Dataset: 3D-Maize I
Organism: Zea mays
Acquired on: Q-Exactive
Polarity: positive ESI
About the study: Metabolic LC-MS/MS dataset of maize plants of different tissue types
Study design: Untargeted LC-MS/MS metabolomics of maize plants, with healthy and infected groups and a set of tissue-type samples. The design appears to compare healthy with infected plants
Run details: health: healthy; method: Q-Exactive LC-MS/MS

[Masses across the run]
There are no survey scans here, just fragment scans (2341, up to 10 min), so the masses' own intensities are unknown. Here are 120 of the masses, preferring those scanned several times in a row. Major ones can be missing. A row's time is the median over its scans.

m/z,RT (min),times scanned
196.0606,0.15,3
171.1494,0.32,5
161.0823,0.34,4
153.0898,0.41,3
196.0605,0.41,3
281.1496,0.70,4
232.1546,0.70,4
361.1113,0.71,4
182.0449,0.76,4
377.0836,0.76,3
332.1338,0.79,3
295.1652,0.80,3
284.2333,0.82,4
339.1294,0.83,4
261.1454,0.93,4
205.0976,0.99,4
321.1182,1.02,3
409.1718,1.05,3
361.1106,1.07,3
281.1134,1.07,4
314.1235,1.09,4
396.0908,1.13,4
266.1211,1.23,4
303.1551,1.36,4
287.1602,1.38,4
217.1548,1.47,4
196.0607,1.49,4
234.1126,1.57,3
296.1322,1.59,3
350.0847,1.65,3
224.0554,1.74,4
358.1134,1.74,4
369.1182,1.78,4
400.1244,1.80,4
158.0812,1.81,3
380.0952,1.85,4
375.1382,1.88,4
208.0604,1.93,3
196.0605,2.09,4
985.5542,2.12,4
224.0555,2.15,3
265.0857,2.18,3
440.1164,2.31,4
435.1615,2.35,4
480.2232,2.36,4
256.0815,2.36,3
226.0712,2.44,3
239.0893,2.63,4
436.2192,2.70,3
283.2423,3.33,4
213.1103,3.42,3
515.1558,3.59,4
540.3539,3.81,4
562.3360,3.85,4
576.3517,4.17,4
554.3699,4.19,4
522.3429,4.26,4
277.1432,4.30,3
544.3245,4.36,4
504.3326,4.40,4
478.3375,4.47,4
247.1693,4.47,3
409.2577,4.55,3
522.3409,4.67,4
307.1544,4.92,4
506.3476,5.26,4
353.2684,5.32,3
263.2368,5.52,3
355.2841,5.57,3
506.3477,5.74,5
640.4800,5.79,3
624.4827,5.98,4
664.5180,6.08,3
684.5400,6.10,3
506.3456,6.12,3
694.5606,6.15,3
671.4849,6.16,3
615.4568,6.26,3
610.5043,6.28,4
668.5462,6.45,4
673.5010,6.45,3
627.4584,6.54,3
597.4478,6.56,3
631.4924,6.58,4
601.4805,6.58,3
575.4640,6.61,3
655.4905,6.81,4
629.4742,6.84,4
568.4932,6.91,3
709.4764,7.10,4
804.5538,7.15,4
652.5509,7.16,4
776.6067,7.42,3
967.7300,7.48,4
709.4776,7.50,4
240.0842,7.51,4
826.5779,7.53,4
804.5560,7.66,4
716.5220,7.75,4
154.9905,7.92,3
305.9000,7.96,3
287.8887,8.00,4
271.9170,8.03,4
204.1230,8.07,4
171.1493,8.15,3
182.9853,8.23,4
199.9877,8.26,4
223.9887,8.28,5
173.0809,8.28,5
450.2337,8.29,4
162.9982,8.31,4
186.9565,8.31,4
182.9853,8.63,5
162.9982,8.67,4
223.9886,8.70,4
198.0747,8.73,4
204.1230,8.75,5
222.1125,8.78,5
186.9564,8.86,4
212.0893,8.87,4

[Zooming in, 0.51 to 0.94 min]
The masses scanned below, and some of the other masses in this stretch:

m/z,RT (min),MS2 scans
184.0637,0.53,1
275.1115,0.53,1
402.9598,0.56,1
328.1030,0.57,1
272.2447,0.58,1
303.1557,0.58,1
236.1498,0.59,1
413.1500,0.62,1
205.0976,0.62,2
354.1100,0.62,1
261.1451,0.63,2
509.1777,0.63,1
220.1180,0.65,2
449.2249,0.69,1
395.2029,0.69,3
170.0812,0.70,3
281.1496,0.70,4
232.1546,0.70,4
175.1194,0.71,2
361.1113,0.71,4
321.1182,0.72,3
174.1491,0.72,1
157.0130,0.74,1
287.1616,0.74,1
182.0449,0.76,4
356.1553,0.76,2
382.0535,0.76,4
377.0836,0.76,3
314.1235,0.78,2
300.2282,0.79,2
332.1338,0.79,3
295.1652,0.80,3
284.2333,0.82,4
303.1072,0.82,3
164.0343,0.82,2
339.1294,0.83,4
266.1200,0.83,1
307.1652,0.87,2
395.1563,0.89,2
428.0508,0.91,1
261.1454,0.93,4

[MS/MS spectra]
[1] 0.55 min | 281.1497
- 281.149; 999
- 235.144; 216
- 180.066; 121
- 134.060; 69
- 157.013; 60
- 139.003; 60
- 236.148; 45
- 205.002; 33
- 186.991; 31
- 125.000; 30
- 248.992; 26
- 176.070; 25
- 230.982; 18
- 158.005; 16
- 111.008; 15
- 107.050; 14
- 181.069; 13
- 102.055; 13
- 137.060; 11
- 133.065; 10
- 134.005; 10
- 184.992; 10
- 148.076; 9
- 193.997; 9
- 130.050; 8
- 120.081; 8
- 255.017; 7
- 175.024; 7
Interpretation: Best ion formula, uncertain: C14H21N2O4+. Estimated probability 0.81.
Peak formulas, by exact mass:
  102.055: C4H8NO2+ (loss of C10H13NO2)
  107.050: C7H7O+ (loss of C7H14N2O3)
  111.008: C5H3O3+ (loss of C9H18N2O)
  133.065: C9H9O+ (loss of C5H12N2O3)
  134.060: C8H8NO+ (loss of C6H13NO3)
  137.060: C8H9O2+ (loss of C6H12N2O2)
  148.076: C9H10NO+ (loss of C5H11NO3)
  176.070: C10H10NO2+ (loss of C4H11NO2)
  180.066: C9H10NO3+ (loss of C5H11NO)
  235.144: C13H19N2O2+ (loss of CH2O2)
  281.149: precursor

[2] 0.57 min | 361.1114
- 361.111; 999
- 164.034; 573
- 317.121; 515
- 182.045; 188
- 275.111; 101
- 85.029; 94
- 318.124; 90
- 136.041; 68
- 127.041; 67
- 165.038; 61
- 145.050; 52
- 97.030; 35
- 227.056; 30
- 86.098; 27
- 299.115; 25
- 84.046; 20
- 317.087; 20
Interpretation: C13H22NaO10+; most likely C13H22O10 as [M+Na]+. No structure assigned.

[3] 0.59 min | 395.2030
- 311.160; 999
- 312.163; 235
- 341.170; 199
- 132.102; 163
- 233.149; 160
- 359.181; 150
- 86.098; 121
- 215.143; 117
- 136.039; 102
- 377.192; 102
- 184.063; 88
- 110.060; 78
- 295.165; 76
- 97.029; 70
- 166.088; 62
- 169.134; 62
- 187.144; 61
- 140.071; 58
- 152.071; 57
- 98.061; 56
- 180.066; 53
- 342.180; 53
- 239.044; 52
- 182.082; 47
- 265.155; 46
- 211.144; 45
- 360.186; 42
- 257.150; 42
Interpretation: C16H31N2O9+; most likely C16H30N2O9 as [M+H]+. No structure assigned. Estimated probability 0.87. Class: Carboxylic acids and derivatives.
Peak formulas, by exact mass:
  97.029: C5H5O2+
  98.061: C5H8NO+
  110.060: C6H8NO+
  132.102: C6H14NO2+
  136.039: C7H6NO2+
  140.071: C7H10NO2+
  152.071: C8H10NO2+
  169.134: C9H17N2O+
  180.066: C9H10NO3+
  182.082: C9H12NO3+
  187.144: C9H19N2O2+
  211.144: C11H19N2O2+ (loss of C5H12O7)
  215.143: C15H19O+
  233.149: C10H21N2O4+ (loss of C6H10O5)
  257.150: C12H21N2O4+ (loss of C4H10O5)
  265.155: C14H21N2O3+
  295.165: C15H23N2O4+
  311.160: C15H23N2O5+
  341.170: C16H25N2O6+ (loss of 3 H2O)
  359.181: C16H27N2O7+ (loss of 2 H2O)
  377.192: C16H29N2O8+ (loss of H2O)

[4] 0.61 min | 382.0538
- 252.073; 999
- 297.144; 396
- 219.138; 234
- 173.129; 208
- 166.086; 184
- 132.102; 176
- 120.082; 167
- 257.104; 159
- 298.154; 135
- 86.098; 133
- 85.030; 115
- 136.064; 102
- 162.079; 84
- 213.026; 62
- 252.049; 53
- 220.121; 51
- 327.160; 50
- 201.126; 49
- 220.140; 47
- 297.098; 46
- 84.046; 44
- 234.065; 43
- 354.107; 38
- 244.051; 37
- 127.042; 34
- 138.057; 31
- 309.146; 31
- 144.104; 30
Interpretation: Low-mass fragments fit 173.129 C8H17N2O2+, 132.102 C6H14NO2+. No formula scored well. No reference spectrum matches.

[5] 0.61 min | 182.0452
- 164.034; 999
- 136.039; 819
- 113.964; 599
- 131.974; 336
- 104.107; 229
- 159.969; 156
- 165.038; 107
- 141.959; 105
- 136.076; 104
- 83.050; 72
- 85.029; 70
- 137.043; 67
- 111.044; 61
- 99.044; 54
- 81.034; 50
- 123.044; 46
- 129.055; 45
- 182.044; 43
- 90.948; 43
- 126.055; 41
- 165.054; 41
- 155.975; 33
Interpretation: [M+H]+ of C8H7NO4, probably DIBOA, O=C1C(O)Oc2ccccc2N1O. Estimated probability 0.73.
Peak formulas, by exact mass:
  81.034: C5H5O+ (loss of C3H3NO3)
  83.050: C5H7O+ (loss of C3HNO3)
  85.029: C4H5O2+ (loss of C4H3NO2)
  99.044: C5H7O2+ (loss of C3HNO2)
  111.044: C6H7O2+ (loss of C2HNO2)
  123.044: C7H7O2+ (loss of CHNO2)
  126.055: C6H8NO2+ (loss of C2O2)
  136.039: C7H6NO2+ (loss of CH2O2)
  164.034: C8H6NO3+ (loss of H2O)
  182.044: precursor
Chance of each structure for C8H7NO4 [M+H]+:
  DIBOA, O=C1C(O)Oc2ccccc2N1O (0.73)
  O=C1Nc2ccc(O)cc2OC1O (0.04)
  other (0.23)

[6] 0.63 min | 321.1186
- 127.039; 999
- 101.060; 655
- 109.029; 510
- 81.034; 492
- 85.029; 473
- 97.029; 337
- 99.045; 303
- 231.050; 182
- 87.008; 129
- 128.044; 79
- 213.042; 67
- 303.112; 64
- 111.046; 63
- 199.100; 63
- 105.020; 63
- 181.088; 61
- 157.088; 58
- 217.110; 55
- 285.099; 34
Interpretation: C13H21O9+; most likely C13H20O9 as [M+H]+. No structure assigned. Estimated probability 0.81.
Peak formulas, by exact mass:
  81.034: C5H5O+
  85.029: C4H5O2+
  87.008: C3H3O3+
  97.029: C5H5O2+
  99.045: C5H7O2+
  101.060: C5H9O2+
  109.029: C6H5O2+
  127.039: C6H7O3+ (loss of C7H14O6)
  231.050: C9H11O7+ (loss of C4H10O2)

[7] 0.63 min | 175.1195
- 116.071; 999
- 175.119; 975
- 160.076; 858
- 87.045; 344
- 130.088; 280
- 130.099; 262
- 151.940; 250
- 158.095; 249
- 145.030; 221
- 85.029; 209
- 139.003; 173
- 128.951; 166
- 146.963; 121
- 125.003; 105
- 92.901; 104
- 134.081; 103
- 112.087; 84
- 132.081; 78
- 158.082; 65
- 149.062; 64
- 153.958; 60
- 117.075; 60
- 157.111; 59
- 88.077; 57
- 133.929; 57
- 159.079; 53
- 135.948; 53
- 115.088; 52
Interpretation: C6H15N4O2+; most likely C6H14N4O2 as [M+H]+. No structure assigned.

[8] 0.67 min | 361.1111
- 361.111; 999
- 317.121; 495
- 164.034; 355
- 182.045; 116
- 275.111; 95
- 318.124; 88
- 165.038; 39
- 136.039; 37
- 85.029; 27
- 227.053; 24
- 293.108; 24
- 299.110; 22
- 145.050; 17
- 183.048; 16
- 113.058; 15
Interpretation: C13H22NaO10+; most likely C13H22O10 as [M+Na]+. No structure assigned. Estimated probability 0.81.
Peak formulas, by exact mass:
  85.029: C4H5O2+
  227.053: C8H12NaO6+ (loss of C5H10O4)
  275.111: C10H20NaO7+ (loss of C3H2O3)
  299.110: C12H20NaO7+ (loss of CH2O3)
  317.121: C12H22NaO8+ (loss of CO2)
  361.111: precursor
Chance of each structure for C13H22O10 [M+Na]+:
  CC(O)C(C)OC1OC(COC(=O)CC(=O)O)C(O)C(O)C1O (in silico) (0.14)
  other (0.86)

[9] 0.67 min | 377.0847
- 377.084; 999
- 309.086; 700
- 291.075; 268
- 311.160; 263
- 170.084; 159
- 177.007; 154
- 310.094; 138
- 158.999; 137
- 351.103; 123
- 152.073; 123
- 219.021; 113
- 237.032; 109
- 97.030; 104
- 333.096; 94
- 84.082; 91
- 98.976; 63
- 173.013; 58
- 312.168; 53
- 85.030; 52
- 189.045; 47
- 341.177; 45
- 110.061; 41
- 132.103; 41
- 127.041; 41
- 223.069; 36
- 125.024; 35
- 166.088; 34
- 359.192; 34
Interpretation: Losses from the precursor: CO2 to 333.096. Low-mass fragments fit 110.061 C6H8NO+. No formula scored well. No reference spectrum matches.

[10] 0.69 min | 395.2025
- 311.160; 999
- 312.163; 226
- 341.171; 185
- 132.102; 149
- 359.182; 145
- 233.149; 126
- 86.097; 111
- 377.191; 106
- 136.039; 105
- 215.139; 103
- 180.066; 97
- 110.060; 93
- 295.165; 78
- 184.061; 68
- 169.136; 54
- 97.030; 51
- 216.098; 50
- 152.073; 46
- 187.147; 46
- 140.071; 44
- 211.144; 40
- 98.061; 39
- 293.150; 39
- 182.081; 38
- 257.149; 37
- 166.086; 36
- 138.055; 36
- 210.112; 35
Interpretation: C16H31N2O9+; most likely C16H30N2O9 as [M+H]+. No structure assigned. Estimated probability 0.87.
Peak formulas, by exact mass:
  86.097: C5H12N+
  110.060: C6H8NO+
  132.102: C6H14NO2+
  136.039: C7H6NO2+
  140.071: C7H10NO2+
  180.066: C9H10NO3+
  184.061: C8H10NO4+
  215.139: C10H19N2O3+ (loss of C6H12O6)
  233.149: C10H21N2O4+ (loss of C6H10O5)
  295.165: C15H23N2O4+
  311.160: C15H23N2O5+
  341.171: C16H25N2O6+ (loss of 3 H2O)
  359.182: C16H27N2O7+ (loss of 2 H2O)
  377.191: C16H29N2O8+ (loss of H2O)

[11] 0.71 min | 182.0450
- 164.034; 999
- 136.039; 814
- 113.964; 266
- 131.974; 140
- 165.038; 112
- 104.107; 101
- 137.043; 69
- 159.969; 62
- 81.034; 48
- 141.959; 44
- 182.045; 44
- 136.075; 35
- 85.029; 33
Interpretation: [M+H]+ of C8H7NO4, probably DIBOA, O=C1C(O)Oc2ccccc2N1O. Estimated probability 0.75.
Peak formulas, by exact mass:
  81.034: C5H5O+ (loss of C3H3NO3)
  136.039: C7H6NO2+ (loss of CH2O2)
  164.034: C8H6NO3+ (loss of H2O)
  182.045: precursor
Chance of each structure for C8H7NO4 [M+H]+:
  DIBOA, O=C1C(O)Oc2ccccc2N1O (0.75)
  O=C1Nc2ccc(O)cc2OC1O (0.04)
  other (0.21)

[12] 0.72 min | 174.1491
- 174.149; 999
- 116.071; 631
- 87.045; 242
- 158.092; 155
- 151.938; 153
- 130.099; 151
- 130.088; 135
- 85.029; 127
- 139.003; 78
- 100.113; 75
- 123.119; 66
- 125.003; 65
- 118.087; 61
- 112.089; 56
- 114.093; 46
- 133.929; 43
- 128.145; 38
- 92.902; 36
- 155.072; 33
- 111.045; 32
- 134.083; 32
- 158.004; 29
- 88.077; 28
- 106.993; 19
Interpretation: C9H20NO2+; most likely C9H19NO2 as [M+H]+. No structure assigned. Estimated probability 0.79.
Peak formulas, by exact mass:
  85.029: C4H5O2+
  87.045: C4H7O2+ (loss of C5H13N)
  100.113: C6H14N+ (loss of C3H6O2)
  116.071: C5H10NO2+ (loss of C4H10)
  118.087: C5H12NO2+ (loss of C4H8)
  174.149: precursor

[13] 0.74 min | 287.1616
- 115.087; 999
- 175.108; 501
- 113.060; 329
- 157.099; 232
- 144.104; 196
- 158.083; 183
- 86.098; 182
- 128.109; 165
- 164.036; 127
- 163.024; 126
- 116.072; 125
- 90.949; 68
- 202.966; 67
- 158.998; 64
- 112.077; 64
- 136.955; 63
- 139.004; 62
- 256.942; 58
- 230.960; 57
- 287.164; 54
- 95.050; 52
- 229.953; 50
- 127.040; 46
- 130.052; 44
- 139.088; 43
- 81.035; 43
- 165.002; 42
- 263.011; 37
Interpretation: Low-mass fragments fit 115.087 C5H11N2O+, 113.060 C6H9O2+. No formula scored well. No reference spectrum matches.

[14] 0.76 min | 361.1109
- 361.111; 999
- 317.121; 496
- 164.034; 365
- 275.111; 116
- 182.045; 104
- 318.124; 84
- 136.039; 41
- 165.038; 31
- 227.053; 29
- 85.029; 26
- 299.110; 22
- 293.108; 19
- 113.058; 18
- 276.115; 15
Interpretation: C13H22NaO10+; most likely C13H22O10 as [M+Na]+. No structure assigned. Estimated probability 0.81.
Peak formulas, by exact mass:
  85.029: C4H5O2+
  227.053: C8H12NaO6+ (loss of C5H10O4)
  275.111: C10H20NaO7+ (loss of C3H2O3)
  299.110: C12H20NaO7+ (loss of CH2O3)
  317.121: C12H22NaO8+ (loss of CO2)
  361.111: precursor
Chance of each structure for C13H22O10 [M+Na]+:
  CC(O)C(C)OC1OC(COC(=O)CC(=O)O)C(O)C(O)C1O (in silico) (0.14)
  other (0.86)

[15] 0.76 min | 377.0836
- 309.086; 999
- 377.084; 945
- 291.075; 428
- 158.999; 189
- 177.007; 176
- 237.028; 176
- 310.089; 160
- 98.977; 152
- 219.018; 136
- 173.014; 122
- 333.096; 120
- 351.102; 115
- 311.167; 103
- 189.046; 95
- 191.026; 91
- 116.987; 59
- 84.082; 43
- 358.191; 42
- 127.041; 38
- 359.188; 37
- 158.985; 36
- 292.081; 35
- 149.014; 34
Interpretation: The ion is C16H18NaO9+. A better scan would help confirm this. Some main peaks are unassigned, so the spectrum may be mixed.

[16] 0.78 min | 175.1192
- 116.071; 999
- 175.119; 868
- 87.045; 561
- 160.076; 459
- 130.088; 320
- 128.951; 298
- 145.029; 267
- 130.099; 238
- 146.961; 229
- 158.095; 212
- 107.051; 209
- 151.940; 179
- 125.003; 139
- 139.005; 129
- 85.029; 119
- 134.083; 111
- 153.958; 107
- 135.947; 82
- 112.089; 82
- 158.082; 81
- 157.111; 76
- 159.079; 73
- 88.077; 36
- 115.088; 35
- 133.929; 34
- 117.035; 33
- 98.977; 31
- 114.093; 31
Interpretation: C6H15N4O2+; most likely C6H14N4O2 as [M+H]+. No structure assigned.

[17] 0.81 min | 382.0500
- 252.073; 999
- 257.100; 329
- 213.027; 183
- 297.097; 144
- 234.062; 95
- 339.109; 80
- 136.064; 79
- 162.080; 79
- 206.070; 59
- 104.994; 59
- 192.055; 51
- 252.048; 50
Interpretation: Formula candidates: C13H17N3NaO5S2+ 0.10. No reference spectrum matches.

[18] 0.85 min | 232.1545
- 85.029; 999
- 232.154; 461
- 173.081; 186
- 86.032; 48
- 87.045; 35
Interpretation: C11H21NO4, seen as [M+H]+: CAR 4:0.
Peak formulas, by exact mass:
  85.029: C4H5O2+ (loss of C7H17NO2)
  173.081: C8H13O4+ (loss of C3H9N)
  232.154: precursor

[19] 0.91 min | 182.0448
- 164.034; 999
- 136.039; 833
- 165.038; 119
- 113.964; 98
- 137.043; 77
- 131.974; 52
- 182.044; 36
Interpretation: Formula C8H7NO4, ion [M+H]+. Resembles DIBOA (O=C1C(O)Oc2ccccc2N1O) but not peak for peak; possibly an isomer.
Peak formulas, by exact mass:
  136.039: C7H6NO2+ (loss of CH2O2)
  164.034: C8H6NO3+ (loss of H2O)
  182.044: precursor

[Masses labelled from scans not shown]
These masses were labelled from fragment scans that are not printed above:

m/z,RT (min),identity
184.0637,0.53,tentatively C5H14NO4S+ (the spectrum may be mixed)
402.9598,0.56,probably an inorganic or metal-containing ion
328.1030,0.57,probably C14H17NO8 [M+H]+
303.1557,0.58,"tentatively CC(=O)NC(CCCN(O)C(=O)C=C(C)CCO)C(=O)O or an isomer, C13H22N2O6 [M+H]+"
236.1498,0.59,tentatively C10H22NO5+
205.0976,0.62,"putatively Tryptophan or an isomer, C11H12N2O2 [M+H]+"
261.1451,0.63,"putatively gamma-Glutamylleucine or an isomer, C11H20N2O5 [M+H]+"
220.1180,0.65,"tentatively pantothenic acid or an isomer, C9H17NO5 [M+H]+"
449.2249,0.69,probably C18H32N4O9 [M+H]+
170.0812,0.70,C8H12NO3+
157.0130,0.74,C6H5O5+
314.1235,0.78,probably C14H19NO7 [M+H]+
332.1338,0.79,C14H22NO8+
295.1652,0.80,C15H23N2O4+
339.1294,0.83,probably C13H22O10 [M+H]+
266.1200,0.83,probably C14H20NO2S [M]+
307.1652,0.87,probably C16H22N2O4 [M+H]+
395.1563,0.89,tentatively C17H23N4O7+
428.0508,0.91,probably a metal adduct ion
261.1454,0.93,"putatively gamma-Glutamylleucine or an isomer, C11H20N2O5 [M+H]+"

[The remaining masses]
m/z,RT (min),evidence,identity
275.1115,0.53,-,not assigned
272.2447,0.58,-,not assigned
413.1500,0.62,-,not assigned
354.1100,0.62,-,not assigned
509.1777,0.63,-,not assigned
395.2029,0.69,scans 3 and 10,probably C16H30N2O9 [M+H]+
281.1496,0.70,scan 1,tentatively C14H21N2O4+
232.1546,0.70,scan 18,"putatively CAR 4:0, C11H21NO4 [M+H]+"
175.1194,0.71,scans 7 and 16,probably C6H14N4O2 [M+H]+
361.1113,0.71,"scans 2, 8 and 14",probably C13H22O10 [M+Na]+
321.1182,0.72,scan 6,probably C13H20O9 [M+H]+
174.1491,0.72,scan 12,probably C9H19NO2 [M+H]+
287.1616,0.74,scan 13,not assigned
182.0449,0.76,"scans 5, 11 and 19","likely DIBOA, C8H7NO4 [M+H]+"
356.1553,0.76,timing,probably [M+NH4]+ of the molecule that gives 361.1113 (C13H22O10)
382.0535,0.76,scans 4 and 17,not assigned
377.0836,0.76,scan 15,probably C16H18NaO9+ (the spectrum may be mixed)
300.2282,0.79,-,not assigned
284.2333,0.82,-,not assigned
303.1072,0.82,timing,probably [M+H-2H2O]+ of the molecule that gives 339.1294 (C13H22O10)
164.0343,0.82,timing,probably [M+H-H2O]+ of the molecule that gives 182.0449 (likely DIBOA)

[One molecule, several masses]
- At 0.71 min, 2 masses probably come from one molecule, C13H22O10: 361.1113 [M+Na]+ and 356.1553 [M+NH4]+.
- At 0.76 min, 2 masses probably come from one molecule, likely DIBOA (C8H7NO4): 182.0449 [M+H]+ and 164.0343 [M+H-H2O]+.
- At 0.83 min, 2 masses probably come from one molecule, C13H22O10: 339.1294 [M+H]+ and 303.1072 [M+H-2H2O]+.